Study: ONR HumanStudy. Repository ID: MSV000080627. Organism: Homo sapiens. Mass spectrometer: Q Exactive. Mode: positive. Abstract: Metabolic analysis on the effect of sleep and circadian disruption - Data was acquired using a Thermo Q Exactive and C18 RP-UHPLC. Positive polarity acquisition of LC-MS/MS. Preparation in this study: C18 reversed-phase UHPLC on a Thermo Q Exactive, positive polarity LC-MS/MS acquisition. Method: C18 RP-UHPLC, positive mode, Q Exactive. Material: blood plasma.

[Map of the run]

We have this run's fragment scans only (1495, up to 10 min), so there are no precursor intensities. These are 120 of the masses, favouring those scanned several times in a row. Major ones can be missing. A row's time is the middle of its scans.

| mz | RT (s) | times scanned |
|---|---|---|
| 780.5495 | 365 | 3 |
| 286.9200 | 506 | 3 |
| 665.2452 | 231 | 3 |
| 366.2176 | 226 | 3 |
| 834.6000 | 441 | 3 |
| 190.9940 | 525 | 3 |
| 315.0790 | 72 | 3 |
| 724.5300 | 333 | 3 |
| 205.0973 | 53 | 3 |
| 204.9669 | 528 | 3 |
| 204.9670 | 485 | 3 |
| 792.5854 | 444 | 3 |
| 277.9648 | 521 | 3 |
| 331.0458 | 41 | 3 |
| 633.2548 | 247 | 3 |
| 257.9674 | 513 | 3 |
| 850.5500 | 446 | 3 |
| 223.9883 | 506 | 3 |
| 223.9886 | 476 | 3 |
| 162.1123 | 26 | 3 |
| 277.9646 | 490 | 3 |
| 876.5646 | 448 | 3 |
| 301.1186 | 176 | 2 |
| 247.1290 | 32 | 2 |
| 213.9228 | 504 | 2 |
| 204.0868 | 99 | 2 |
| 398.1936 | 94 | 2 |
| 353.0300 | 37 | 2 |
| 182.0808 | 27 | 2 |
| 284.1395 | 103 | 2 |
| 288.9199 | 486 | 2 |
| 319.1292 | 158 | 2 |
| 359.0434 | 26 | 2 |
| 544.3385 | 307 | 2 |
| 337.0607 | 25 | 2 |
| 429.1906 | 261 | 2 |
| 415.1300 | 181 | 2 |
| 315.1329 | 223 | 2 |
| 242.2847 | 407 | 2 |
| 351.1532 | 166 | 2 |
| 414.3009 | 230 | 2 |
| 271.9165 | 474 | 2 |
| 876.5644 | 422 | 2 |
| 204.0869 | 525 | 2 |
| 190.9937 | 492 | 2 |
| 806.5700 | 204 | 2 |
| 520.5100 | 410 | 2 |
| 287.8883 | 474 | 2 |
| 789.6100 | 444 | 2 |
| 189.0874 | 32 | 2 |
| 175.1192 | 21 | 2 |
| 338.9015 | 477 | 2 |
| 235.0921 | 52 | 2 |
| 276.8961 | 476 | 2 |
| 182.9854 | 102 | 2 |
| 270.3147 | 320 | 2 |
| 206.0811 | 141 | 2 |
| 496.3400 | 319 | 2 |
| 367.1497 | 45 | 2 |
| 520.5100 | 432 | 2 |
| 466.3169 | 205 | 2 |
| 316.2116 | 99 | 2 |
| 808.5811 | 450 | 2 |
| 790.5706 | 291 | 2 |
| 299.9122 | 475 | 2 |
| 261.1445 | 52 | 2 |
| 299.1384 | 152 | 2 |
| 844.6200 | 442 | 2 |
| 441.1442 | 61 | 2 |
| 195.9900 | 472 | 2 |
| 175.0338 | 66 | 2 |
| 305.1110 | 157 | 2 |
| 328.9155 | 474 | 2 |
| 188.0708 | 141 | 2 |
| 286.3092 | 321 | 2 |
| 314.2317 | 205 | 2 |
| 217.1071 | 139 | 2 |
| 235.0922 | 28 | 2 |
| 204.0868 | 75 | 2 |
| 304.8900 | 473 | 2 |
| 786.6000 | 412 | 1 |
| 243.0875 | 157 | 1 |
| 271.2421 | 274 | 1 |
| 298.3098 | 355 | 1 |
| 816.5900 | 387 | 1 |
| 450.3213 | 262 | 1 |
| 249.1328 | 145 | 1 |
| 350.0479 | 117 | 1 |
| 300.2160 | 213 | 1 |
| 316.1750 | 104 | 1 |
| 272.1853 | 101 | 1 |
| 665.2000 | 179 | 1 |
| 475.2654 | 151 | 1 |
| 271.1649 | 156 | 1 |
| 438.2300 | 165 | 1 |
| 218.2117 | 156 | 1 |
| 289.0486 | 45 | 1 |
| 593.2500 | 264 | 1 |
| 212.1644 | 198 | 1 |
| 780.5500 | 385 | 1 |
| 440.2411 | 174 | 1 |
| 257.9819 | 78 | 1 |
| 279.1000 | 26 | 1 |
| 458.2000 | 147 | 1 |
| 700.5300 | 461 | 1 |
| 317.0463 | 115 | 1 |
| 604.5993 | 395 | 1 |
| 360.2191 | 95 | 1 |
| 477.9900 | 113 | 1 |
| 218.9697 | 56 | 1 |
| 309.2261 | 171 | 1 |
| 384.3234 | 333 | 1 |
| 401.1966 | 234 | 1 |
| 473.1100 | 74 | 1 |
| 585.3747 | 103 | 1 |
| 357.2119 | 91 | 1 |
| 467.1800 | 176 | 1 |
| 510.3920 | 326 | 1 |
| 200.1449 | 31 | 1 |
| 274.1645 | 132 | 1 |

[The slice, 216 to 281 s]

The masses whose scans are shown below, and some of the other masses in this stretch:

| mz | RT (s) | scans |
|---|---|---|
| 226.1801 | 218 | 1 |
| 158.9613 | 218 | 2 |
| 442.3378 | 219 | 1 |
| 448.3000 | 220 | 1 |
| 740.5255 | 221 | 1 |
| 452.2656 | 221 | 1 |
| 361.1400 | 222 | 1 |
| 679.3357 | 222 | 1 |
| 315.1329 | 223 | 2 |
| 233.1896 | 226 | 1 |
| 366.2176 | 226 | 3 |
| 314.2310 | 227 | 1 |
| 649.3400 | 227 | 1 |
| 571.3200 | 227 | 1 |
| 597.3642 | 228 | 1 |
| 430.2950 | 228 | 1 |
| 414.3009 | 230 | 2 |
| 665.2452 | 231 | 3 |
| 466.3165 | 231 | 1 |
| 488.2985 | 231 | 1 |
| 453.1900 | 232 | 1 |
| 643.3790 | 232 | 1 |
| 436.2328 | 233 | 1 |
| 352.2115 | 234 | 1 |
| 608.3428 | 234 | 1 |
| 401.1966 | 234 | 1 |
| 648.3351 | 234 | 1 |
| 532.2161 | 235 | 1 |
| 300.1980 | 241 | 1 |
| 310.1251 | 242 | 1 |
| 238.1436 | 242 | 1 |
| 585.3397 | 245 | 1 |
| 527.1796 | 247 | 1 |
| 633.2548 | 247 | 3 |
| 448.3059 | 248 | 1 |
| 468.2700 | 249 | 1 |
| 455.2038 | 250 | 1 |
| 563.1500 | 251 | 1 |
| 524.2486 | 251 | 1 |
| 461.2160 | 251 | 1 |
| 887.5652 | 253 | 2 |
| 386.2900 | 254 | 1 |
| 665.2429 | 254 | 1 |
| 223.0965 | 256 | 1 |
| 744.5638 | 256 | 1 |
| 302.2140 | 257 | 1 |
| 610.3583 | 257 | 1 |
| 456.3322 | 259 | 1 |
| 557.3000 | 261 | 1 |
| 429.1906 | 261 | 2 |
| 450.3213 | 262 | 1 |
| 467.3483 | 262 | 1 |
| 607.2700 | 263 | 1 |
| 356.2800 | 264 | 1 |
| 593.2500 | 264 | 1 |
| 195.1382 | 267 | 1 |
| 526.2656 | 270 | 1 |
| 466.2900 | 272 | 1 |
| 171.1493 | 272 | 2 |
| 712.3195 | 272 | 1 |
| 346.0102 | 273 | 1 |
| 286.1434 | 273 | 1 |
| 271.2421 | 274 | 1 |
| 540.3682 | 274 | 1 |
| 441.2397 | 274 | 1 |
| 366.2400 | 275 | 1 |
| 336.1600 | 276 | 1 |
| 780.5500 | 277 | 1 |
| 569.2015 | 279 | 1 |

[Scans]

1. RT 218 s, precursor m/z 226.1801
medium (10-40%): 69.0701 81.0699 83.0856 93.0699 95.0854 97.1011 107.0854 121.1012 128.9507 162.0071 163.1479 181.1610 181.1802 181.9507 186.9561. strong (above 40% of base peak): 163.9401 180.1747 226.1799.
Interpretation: The ion is C13H24NO2+. Confidence 0.99.
Peak assignments:
- 69.0701 C5H9+
- 81.0699 C6H9+
- 83.0856 C6H11+
- 93.0699 C7H9+
- 95.0854 C7H11+
- 97.1011 C7H13+
- 107.0854 C8H11+
- 121.1012 C9H13+
- 163.1479 C12H19+ (CH5NO2 lost)
- 180.1747 C12H22N+ (CH2O2 lost)
- 226.1799 C13H24NO2+ (precursor)

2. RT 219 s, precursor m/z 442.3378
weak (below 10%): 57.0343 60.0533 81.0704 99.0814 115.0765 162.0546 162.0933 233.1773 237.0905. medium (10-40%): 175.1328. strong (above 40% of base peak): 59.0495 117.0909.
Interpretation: [M+NH4]+ of C21H44O8, probably PPG (7), CC(O)COC(C)COC(C)COC(C)COC(C)COC(C)COC(C)CO. Confidence 0.84. Class: Organooxygen compounds.
Peak assignments:
- 57.0343 C3H5O+
- 59.0495 C3H7O+
- 117.0909 C6H13O2+
- 175.1328 C9H19O3+
Chance of each structure for C21H44O8 [M+NH4]+:
- PPG (7), CC(O)COC(C)COC(C)COC(C)COC(C)COC(C)COC(C)CO (0.84)
- CC(O)COCC(C)OCC(C)OCC(C)OCC(C)OCC(C)OCC(C)O (0.03)
- none of these (0.13)

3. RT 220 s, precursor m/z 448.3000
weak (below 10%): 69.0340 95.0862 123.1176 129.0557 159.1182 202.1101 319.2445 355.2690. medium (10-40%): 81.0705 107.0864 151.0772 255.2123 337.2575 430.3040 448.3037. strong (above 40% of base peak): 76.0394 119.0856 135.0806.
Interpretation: Low-mass fragments fit 135.0806 C9H11O+, 123.1176 C9H15+, 119.0856 C9H11+, 107.0864 C8H11+, 95.0862 C7H11+, 81.0705 C6H9+, 76.0394 C2H6NO2+, 69.0340 C4H5O+.

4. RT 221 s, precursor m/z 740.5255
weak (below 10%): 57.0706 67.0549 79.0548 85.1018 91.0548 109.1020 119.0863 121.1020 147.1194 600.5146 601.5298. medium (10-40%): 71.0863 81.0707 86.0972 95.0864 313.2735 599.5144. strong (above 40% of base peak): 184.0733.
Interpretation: Tentative composition C41H75NO8P+. Confidence 0.52.
Peak assignments:
- 57.0706 C4H9+
- 67.0549 C5H7+
- 71.0863 C5H11+
- 79.0548 C6H7+
- 81.0707 C6H9+
- 85.1018 C6H13+
- 86.0972 C5H12N+
- 91.0548 C7H7+
- 95.0864 C7H11+
- 109.1020 C8H13+
- 119.0863 C9H11+
- 121.1020 C9H13+
- 184.0733 C5H15NO4P+
- 313.2735 C19H37O3+
- 599.5144 C36H72O4P+
- 600.5146 C35H71NO4P+

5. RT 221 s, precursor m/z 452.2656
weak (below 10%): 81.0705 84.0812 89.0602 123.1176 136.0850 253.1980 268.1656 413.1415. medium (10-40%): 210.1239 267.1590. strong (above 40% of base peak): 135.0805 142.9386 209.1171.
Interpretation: C24H38NO7+; most likely C24H34O7 as [M+NH4]+. No structure assigned. A better scan would help confirm this. Confidence 0.84.
Peak assignments:
- 123.1176 C9H15+
- 135.0805 C9H11O+
- 209.1171 C12H17O3+
- 210.1239 C12H18O3+•
- 267.1590 C15H23O4+
Chance of each structure for C24H34O7 [M+NH4]+:
- CC(O)COCC(O)COc1ccc(C(C)(C)c2ccc(OCC(O)CO)cc2)cc1 (0.18)
- CC(C)(c1ccc(OCC(O)CO)cc1)c1ccc(OCC(O)COCCCO)cc1 (in silico) (0.05)
- none of these (0.77)

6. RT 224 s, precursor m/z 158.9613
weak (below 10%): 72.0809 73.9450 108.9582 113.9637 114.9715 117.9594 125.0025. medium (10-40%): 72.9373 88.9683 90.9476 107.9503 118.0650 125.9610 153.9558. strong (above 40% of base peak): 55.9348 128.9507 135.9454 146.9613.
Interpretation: Likely inorganic or metal-containing ion. Confidence 0.80.

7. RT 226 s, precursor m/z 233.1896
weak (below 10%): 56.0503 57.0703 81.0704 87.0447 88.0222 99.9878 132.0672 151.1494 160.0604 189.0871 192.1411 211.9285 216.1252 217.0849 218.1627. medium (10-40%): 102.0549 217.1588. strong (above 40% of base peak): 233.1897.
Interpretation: Tentative composition C16H25O+. The call may need more than this one scan.

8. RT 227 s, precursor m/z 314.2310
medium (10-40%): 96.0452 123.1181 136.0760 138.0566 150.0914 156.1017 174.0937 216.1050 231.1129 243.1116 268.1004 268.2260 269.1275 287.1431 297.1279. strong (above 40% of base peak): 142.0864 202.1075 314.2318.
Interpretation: Tentative composition C17H32NO4+. Confidence 0.54.
Peak assignments:
- 96.0452 C5H6NO+
- 136.0760 C8H10NO+
- 142.0864 C7H12NO2+
- 150.0914 C9H12NO+
- 156.1017 C8H14NO2+
- 202.1075 C9H16NO4+
- 268.2260 C16H30NO2+ (CH2O2 lost)
- 314.2318 C17H32NO4+ (precursor)

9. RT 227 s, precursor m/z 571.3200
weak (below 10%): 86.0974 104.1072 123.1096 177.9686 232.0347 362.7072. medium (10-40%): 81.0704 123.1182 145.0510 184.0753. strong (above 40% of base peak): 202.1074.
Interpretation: Low-mass fragments fit 104.1072 C5H14NO+, 81.0704 C6H9+.

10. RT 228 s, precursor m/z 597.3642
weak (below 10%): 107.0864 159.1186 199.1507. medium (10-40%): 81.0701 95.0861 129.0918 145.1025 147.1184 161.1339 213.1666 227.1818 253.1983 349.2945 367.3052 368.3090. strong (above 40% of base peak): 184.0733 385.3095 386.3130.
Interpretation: Low-mass fragments fit 129.0918 C7H13O2+, 107.0864 C8H11+, 95.0861 C7H11+, 81.0701 C6H9+.

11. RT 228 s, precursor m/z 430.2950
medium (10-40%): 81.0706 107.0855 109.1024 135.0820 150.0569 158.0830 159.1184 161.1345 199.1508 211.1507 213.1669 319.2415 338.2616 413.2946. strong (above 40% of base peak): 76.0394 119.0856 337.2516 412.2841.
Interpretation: Likely glycocholic acid, CC(CCC(=O)NCC(=O)O)C1CCC2C3C(O)CC4CC(O)CCC4(C)C3CC(O)C12C or a close isomer (C26H43NO6, [M+H-2H2O]+). Confidence 0.85.
Peak assignments:
- 76.0394 C2H6NO2+
- 81.0706 C6H9+
- 107.0855 C8H11+
- 119.0856 C9H11+
- 319.2415 C24H31+
- 337.2516 C24H33O+ (C2H7NO3 lost)
- 338.2616 C24H34O+•
- 412.2841 C26H38NO3+ (H2O lost)
- 413.2946 C26H39NO3+•
Chance of each structure for C26H43NO6 [M+H-2H2O]+:
- glycocholic acid, CC(CCC(=O)NCC(=O)O)C1CCC2C3C(O)CC4CC(O)CCC4(C)C3CC(O)C12C (0.28)
- glycohyocholic acid, CC(CCC(=O)NCC(=O)O)C1CCC2C3C(O)C(O)C4CC(O)CCC4(C)C3CCC12C (0.08)
- CC(CCC(=O)NCC(=O)O)C1CCC2C3(O)CCC4CC(O)CCC4(C)C3CC(O)C12C (0.06)
- none of these (0.58)

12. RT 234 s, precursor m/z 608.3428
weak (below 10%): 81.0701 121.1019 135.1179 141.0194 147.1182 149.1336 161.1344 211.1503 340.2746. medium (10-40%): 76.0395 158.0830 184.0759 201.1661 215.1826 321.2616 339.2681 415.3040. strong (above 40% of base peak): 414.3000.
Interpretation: Tentative composition C32H50NO10+. Confidence 0.78.
Peak assignments:
- 76.0395 C2H6NO2+
- 81.0701 C6H9+
- 121.1019 C9H13+
- 184.0759 C12H10NO+
- 321.2616 C17H37O5+
- 339.2681 C24H35O+
- 414.3000 C26H40NO3+

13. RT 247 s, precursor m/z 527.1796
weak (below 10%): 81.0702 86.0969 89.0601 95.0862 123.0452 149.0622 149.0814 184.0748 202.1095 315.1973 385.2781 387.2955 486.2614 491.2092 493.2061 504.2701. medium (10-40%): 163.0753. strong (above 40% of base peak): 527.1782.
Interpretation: Low-mass fragments fit 95.0862 C7H11+, 89.0601 C4H9O2+, 86.0969 C5H12N+, 81.0702 C6H9+. Commonly read as 89.0601 (polyethylene glycol unit), though other structures fit.

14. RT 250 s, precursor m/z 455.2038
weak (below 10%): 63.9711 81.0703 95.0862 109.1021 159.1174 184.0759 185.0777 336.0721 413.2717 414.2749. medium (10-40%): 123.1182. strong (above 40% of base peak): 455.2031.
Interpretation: Low-mass fragments fit 159.1174 C12H15+, 95.0862 C7H11+, 81.0703 C6H9+.

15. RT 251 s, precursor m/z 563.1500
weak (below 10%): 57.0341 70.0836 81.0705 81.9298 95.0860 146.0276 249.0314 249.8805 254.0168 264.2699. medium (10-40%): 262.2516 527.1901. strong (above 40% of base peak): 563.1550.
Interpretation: Low-mass fragments fit 95.0860 C7H11+, 81.0705 C6H9+, 57.0341 C3H5O+.

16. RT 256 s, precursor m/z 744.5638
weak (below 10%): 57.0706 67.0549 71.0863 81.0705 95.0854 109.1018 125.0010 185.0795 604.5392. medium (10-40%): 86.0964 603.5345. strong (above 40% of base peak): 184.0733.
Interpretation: Low-mass fragments fit 95.0854 C7H11+, 86.0964 C5H12N+, 67.0549 C5H7+.

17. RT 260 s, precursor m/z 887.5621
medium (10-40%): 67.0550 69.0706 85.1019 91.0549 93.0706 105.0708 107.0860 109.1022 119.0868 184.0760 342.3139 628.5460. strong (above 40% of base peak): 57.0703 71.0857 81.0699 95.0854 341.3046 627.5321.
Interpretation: Low-mass fragments fit 107.0860 C8H11+, 105.0708 C8H9+, 95.0854 C7H11+, 93.0706 C7H9+, 91.0549 C7H7+, 85.1019 C6H13+, 81.0699 C6H9+, 71.0857 C5H11+, 69.0706 C5H9+, 67.0550 C5H7+, 57.0703 C4H9+. Commonly read as 91.0549 (benzyl or tropylium), though other structures fit.

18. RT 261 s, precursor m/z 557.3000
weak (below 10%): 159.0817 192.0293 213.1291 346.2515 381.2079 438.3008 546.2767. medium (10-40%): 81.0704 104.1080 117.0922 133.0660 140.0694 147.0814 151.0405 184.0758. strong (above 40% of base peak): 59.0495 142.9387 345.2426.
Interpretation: Low-mass fragments fit 81.0704 C6H9+, 59.0495 C3H7O+.

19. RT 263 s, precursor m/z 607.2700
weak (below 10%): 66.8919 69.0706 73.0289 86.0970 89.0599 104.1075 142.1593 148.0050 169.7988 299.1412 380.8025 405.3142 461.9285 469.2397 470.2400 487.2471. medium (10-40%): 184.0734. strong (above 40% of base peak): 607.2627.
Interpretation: Low-mass fragments fit 142.1593 C9H20N+, 104.1075 C5H14NO+, 89.0599 C4H9O2+, 86.0970 C5H12N+, 73.0289 C3H5O2+, 69.0706 C5H9+. Commonly read as 104.1075 (choline), 89.0599 (polyethylene glycol unit), though other structures fit.

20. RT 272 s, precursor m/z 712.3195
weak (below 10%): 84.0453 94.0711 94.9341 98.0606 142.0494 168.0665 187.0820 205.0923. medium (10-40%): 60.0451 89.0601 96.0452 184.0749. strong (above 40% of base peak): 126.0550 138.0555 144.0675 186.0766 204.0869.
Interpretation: Low-mass fragments fit 142.0494 C6H8NO3+, 138.0555 C7H8NO2+, 126.0550 C6H8NO2+, 98.0606 C5H8NO+, 96.0452 C5H6NO+, 89.0601 C4H9O2+, 84.0453 C4H6NO+, 60.0451 C2H6NO+.

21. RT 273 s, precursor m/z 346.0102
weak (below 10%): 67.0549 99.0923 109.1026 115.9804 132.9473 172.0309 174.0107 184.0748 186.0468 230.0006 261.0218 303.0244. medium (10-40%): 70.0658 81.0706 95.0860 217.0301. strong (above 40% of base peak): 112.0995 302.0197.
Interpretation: Likely metal adduct ion. Confidence 0.58.

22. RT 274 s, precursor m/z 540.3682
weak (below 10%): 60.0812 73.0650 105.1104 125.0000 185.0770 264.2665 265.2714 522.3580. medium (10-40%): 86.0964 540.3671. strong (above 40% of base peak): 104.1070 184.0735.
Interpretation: C26H55NO8P+; most likely C26H54NO8P as [M+H]+. No structure assigned. Confidence 0.93.
Peak assignments:
- 60.0812 C3H10N+
- 86.0964 C5H12N+
- 104.1070 C5H14NO+
- 125.0000 C2H6O4P+
- 184.0735 C5H15NO4P+
- 522.3580 C26H53NO7P+ (H2O lost)
- 540.3671 C26H55NO8P+ (precursor)

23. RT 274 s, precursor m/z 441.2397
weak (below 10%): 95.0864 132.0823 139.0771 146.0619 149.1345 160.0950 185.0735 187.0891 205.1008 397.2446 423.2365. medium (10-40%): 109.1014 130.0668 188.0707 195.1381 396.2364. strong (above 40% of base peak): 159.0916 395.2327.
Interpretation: Neutral losses: CH2O2 to 395.2327. Low-mass fragments fit 159.0916 C10H11N2+, 109.1014 C8H13+. Commonly read as 159.0916 (tryptophan immonium), though other structures fit.

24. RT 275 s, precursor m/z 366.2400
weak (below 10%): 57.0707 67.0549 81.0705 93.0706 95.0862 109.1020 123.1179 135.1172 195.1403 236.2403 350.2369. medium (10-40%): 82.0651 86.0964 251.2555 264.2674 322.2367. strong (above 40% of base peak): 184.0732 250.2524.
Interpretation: C17H37NO5P+; most likely C17H36NO5P as [M+H]+. No structure assigned.

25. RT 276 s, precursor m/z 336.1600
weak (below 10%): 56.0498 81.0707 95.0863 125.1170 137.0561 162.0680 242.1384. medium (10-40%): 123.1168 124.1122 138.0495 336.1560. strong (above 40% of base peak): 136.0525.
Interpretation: Low-mass fragments fit 124.1122 C8H14N+, 123.1168 C9H15+.

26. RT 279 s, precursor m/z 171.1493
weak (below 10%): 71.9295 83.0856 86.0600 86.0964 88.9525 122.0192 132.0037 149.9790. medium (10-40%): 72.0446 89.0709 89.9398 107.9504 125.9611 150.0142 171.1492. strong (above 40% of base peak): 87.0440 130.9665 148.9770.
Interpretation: Tentative composition C9H19N2O+. Some main peaks are unassigned, so the spectrum may be mixed.

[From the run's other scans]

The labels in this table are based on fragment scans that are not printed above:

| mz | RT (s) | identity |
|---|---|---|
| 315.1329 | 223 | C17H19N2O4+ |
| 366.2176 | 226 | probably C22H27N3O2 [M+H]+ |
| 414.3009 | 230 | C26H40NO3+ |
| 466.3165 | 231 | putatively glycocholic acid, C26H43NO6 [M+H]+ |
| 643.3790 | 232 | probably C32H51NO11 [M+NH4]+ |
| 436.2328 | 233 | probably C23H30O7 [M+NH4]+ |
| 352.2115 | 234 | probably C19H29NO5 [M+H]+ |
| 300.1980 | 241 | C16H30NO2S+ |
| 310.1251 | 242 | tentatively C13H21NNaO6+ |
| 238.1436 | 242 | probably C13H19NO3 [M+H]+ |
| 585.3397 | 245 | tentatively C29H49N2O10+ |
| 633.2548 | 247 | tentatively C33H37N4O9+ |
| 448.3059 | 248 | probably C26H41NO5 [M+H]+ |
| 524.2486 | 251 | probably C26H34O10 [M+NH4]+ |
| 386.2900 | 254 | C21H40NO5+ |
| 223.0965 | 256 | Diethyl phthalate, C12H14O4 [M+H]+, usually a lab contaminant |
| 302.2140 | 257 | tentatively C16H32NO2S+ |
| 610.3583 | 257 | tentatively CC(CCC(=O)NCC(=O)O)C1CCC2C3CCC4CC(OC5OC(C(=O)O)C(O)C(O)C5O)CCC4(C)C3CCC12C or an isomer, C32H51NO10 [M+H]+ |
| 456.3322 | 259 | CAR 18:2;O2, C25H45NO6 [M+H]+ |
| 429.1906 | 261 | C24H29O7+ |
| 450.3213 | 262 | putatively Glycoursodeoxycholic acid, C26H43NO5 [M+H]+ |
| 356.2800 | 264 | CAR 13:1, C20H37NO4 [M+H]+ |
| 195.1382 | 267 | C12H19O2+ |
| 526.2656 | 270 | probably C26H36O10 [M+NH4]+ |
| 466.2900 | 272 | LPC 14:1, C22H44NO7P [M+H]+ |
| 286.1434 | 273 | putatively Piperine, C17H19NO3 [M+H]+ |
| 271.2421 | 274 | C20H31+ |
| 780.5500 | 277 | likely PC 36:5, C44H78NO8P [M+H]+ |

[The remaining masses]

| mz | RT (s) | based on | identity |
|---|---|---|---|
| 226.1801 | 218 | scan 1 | C13H24NO2+ |
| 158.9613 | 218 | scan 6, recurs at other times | probably an inorganic or metal-containing ion (perhaps background, or a peak's tail) |
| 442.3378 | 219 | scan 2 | likely PPG (7), C21H44O8 [M+NH4]+, usually a lab contaminant |
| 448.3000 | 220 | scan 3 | unlabelled |
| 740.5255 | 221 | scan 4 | tentatively C41H75NO8P+ |
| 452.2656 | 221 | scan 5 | probably C24H34O7 [M+NH4]+ |
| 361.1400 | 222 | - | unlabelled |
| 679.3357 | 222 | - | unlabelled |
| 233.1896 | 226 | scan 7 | tentatively C16H25O+ |
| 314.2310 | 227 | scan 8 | tentatively C17H32NO4+ |
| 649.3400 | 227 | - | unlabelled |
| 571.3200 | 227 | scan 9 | unlabelled |
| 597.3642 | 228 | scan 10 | unlabelled |
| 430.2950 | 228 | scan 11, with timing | probably [M+H-2H2O]+ of the molecule that gives 466.3165 (putatively glycocholic acid) |
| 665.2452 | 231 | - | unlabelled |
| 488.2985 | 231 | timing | probably [M+Na]+ of the molecule that gives 466.3165 (putatively glycocholic acid) |
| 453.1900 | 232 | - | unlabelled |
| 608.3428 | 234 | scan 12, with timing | probably [M+H-H2O]+ of the molecule that gives 643.3790 (C32H51NO11) |
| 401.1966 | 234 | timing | probably [M+H-H2O]+ of the molecule that gives 436.2328 (C23H30O7) |
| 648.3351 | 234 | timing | probably [M+Na]+ of the molecule that gives 643.3790 (C32H51NO11) |
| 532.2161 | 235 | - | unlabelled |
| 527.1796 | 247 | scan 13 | unlabelled |
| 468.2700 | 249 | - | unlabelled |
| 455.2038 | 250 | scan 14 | unlabelled |
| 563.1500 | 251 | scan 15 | unlabelled |
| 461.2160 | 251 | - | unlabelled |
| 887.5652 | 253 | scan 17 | unlabelled |
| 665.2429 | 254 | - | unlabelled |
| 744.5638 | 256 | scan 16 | unlabelled |
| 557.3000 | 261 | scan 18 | unlabelled |
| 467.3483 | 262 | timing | probably [M+NH4]+ of the molecule that gives 450.3213 (putatively Glycoursodeoxycholic acid) |
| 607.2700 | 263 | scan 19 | unlabelled |
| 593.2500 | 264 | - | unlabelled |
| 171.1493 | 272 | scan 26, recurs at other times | tentatively C9H19N2O+ (the spectrum may be mixed) (perhaps background, or a peak's tail) |
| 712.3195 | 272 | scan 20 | unlabelled |
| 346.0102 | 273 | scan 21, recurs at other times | probably a metal adduct ion (perhaps background, or a peak's tail) |
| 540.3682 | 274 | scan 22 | probably C26H54NO8P [M+H]+ |
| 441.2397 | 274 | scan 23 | unlabelled |
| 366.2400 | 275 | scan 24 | probably C17H36NO5P [M+H]+ |
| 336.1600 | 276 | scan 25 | unlabelled |
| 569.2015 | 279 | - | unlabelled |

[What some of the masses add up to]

- At 231 s, 3 masses probably come from one molecule, putatively glycocholic acid (C26H43NO6): 466.3165 [M+H]+, 488.2985 [M+Na]+ and 430.2950 [M+H-2H2O]+.
- At 232 s, 3 masses probably come from one molecule, C32H51NO11: 643.3790 [M+NH4]+, 648.3351 [M+Na]+ and 608.3428 [M+H-H2O]+.
- At 233 s, 2 masses probably come from one molecule, C23H30O7: 436.2328 [M+NH4]+ and 401.1966 [M+H-H2O]+.
- At 262 s, 2 masses probably come from one molecule, putatively Glycoursodeoxycholic acid (C26H43NO5): 450.3213 [M+H]+ and 467.3483 [M+NH4]+.